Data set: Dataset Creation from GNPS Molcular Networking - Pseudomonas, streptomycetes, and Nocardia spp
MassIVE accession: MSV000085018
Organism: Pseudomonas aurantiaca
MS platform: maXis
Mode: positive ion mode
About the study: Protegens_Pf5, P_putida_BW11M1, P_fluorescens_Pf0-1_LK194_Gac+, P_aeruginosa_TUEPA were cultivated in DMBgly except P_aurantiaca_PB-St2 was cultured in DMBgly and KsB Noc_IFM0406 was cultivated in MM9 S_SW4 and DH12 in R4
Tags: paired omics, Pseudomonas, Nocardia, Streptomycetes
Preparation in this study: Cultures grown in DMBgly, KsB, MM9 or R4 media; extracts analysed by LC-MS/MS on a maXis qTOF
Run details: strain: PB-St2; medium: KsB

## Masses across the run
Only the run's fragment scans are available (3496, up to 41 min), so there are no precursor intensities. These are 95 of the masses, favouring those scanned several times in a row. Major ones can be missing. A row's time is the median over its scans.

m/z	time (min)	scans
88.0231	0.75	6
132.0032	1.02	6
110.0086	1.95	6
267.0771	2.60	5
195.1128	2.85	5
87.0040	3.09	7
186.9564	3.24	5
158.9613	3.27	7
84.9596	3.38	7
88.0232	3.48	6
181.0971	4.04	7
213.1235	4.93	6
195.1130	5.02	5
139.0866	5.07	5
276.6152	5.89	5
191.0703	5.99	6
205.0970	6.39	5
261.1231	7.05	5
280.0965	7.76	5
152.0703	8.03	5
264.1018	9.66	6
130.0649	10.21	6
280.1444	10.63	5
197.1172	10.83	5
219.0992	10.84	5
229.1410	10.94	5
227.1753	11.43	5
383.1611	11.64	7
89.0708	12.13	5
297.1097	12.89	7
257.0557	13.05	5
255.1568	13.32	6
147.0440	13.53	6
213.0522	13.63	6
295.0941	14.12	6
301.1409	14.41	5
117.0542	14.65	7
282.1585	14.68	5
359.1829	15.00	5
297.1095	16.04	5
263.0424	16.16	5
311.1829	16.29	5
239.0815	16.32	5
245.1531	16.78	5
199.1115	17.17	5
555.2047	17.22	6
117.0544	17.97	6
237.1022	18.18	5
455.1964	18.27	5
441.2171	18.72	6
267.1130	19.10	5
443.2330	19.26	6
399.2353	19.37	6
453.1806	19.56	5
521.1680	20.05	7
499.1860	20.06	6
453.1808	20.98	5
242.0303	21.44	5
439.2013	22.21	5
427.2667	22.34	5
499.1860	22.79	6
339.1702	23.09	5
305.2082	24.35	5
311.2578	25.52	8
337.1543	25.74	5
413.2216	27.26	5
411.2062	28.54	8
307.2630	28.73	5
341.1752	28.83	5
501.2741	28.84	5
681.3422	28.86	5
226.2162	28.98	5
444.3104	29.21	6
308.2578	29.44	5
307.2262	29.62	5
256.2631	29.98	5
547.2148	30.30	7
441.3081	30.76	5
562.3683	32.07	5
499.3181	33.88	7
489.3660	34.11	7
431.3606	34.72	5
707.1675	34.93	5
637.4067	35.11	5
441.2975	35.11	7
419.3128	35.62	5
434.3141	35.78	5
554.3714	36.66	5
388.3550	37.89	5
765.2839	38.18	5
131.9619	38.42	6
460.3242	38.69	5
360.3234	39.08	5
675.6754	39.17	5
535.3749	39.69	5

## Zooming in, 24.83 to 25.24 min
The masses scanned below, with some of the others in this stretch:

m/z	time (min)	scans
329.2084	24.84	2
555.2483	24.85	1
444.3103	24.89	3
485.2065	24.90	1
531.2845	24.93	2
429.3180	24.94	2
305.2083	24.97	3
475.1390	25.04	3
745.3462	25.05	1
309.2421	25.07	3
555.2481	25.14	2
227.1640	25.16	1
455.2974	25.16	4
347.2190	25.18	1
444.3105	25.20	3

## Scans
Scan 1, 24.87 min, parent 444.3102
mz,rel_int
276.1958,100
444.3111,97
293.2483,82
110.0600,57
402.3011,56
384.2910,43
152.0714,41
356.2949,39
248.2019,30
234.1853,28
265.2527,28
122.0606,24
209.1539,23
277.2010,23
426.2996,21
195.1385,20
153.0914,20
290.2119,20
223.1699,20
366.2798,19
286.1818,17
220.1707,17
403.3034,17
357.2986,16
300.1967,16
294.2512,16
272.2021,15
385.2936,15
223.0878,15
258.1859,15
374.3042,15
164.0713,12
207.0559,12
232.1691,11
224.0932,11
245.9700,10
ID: Fragments: 402.3011 C25H40NO3+, 293.2483 C19H33O2+, 276.1958 C17H26NO2+, 110.0600 C6H8NO+. The ion is C27H42NO4+. Estimated probability 0.99.

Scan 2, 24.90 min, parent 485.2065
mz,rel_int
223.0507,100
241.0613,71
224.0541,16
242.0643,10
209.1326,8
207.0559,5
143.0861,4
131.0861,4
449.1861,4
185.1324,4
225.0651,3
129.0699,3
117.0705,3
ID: Tentative formulas, best first: C21H33N4O7S+, score 0.10.

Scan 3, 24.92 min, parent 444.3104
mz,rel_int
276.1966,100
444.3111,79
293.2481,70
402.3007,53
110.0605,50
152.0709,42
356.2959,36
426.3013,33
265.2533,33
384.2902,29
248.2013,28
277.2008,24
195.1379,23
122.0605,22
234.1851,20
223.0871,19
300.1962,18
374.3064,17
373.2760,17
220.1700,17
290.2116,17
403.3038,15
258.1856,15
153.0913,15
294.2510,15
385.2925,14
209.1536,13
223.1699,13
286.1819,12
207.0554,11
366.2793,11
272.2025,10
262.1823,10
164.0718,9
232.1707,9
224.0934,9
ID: Assigned ions: 293.2481 C19H33O2+, 276.1966 C17H26NO2+. The ion is C27H42NO4+. Estimated probability 0.99.

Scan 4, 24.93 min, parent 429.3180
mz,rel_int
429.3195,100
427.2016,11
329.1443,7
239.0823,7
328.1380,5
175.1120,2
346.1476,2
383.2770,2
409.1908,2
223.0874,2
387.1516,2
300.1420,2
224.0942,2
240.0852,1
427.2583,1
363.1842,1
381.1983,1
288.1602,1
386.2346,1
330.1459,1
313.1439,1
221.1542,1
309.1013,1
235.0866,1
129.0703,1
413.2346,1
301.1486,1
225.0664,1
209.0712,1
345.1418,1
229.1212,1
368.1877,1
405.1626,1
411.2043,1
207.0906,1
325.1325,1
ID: Losses from the precursor: C2H6O to 383.2770. Low-mass fragments fit 129.0703 C10H9+.

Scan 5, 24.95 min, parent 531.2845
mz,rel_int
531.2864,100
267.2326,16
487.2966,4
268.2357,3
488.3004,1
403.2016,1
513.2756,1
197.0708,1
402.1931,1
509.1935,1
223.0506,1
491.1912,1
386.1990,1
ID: Losses from the precursor: CO2 to 487.2966. Tentative formulas, best first: C32H39N2O5+, score 0.88. Top candidate: [M+H]+ of C32H38N2O5.

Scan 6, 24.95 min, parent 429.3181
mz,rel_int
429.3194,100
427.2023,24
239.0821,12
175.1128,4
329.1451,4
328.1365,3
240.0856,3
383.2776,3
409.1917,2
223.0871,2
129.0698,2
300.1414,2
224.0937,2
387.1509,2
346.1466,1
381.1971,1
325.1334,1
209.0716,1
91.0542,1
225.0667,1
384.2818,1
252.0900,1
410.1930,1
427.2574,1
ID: Losses from the precursor: C2H6O to 383.2776. Low-mass fragments fit 129.0698 C10H9+.

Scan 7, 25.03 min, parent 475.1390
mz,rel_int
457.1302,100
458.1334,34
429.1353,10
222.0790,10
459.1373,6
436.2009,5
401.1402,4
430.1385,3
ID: Losses from the precursor: H2O to 457.1302, CH2O2 to 429.1353.

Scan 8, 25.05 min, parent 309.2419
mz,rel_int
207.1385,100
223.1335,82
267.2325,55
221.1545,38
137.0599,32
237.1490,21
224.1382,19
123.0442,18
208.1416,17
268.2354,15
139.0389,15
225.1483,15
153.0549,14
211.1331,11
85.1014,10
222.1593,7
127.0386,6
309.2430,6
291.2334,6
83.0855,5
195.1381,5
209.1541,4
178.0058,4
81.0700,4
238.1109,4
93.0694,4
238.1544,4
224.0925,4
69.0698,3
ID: Assigned product ions: 223.1335 C13H19O3+, 207.1385 C13H19O2+. The ion is C19H33O3+. Estimated probability 1.00.

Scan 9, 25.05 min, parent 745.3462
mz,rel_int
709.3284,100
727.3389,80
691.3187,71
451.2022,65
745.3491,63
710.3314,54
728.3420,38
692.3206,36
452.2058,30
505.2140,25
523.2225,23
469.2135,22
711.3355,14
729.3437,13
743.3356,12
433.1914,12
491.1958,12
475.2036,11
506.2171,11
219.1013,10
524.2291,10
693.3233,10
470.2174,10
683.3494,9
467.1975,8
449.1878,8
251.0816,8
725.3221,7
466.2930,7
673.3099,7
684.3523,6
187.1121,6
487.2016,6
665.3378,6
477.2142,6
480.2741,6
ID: Peaks explained: 727.3389 C38H44FN8O6+, 710.3314 C38H44N7O7+, 709.3284 C38H42FN8O5+, 691.3187 C38H40FN8O4+. Level 4: C38H45FN8O7 | [M+H]+.

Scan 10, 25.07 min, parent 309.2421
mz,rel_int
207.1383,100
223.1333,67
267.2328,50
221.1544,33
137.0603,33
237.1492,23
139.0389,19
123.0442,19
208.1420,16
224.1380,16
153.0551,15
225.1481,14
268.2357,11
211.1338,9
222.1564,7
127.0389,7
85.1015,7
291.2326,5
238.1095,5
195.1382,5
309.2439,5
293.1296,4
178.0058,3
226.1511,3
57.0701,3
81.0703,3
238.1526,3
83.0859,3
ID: Assigned product ions: 267.2328 C17H31O2+, 223.1333 C13H19O3+, 207.1383 C13H19O2+. The ion is C19H33O3+. Estimated probability 1.00.

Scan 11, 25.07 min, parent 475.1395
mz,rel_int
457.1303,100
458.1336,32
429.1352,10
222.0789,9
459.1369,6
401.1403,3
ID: Losses from the precursor: H2O to 457.1303, CH2O2 to 429.1352.

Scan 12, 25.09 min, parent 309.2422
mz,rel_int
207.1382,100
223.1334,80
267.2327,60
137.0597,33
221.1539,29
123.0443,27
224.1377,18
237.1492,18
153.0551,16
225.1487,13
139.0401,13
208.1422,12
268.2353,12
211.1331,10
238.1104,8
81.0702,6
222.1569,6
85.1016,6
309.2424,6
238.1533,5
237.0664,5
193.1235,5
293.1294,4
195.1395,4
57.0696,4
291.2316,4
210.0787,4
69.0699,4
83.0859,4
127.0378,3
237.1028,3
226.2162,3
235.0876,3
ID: Fragments: 223.1334 C13H19O3+, 207.1382 C13H19O2+. The ion is C19H33O3+. Estimated probability 1.00.

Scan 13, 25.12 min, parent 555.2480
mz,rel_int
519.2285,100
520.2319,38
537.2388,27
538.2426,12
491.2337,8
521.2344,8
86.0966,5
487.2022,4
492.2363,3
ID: Losses from the precursor: H2O to 537.2388, 2 H2O to 519.2285.

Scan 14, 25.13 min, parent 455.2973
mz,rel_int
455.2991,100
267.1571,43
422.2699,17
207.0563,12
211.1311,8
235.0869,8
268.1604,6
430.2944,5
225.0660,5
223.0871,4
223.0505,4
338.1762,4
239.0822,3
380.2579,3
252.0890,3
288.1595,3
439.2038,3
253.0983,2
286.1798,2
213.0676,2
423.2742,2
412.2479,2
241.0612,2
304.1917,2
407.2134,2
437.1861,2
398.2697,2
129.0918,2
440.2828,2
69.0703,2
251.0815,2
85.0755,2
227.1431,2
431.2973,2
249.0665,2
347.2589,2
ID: Fragment formulas: 267.1571 C13H24NaO4+, 211.1311 C10H20NaO3+, 129.0918 C7H13O2+, 69.0703 C5H9+. C23H44NaO7+; most likely C23H44O7 as [M+Na]+. No structure assigned.

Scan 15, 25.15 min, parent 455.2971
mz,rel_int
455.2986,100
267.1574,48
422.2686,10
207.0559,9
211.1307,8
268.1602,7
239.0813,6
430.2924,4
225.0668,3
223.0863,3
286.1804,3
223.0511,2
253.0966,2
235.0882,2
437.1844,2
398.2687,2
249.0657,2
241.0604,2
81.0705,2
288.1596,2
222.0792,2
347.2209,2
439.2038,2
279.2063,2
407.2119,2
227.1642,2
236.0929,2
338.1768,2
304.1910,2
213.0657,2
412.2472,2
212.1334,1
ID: Fragment formulas: 267.1574 C13H24NaO4+, 211.1307 C10H20NaO3+. C23H44NaO7+; most likely C23H44O7 as [M+Na]+. No structure assigned. Estimated probability 0.98.

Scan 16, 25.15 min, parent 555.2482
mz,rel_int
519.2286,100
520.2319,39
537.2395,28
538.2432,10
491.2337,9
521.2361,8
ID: Losses from the precursor: H2O to 537.2395, 2 H2O to 519.2286.

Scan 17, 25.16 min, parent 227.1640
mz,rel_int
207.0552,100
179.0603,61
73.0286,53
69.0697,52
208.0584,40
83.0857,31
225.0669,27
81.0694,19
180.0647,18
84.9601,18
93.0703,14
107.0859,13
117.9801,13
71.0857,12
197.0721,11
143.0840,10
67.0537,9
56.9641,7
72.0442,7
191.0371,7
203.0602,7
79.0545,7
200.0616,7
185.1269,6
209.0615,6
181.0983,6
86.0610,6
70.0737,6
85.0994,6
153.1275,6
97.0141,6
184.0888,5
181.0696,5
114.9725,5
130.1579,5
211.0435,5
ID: Fragments: 83.0857 C6H11+, 73.0286 C3H5O2+, 69.0697 C5H9+. Ion formula probably C13H23O3+. Much of the strong signal is not assigned to this ion.

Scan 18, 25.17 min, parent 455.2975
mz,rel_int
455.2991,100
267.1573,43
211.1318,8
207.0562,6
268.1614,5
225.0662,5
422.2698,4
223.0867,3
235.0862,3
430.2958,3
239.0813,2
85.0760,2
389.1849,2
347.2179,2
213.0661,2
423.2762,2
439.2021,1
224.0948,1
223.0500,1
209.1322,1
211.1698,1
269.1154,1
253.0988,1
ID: Peaks explained: 267.1573 C13H24NaO4+, 211.1318 C10H20NaO3+. C23H44NaO7+; most likely C23H44O7 as [M+Na]+. No structure assigned. Estimated probability 0.97.

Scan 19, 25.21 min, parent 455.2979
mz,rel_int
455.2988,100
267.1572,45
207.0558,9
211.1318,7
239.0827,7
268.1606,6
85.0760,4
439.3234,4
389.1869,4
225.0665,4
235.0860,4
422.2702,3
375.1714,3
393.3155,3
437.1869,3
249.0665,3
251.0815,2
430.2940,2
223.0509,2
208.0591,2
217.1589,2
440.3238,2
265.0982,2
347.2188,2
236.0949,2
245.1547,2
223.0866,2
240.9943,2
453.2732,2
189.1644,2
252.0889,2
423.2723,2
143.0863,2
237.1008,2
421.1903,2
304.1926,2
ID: Peaks explained: 267.1572 C13H24NaO4+, 245.1547 C16H21O2+, 217.1589 C15H21O+, 211.1318 C10H20NaO3+. C23H44NaO7+; most likely C23H44O7 as [M+Na]+. No structure assigned. Estimated probability 0.96.

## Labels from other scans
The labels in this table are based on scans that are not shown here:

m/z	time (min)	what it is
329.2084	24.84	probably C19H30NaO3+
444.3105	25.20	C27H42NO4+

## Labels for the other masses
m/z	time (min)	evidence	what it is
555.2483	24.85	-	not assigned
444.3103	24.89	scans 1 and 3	C27H42NO4+
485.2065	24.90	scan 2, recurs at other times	not assigned (perhaps background, or a peak's tail)
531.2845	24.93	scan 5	not assigned
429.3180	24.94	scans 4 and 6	not assigned
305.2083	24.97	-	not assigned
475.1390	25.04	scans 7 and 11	not assigned
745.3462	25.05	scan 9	probably C38H45FN8O7 [M+H]+
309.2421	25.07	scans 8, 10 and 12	C19H33O3+
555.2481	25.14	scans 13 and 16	not assigned
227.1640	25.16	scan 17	tentatively C13H23O3+ (the spectrum may be mixed)
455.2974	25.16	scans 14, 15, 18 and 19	probably C23H44O7 [M+Na]+
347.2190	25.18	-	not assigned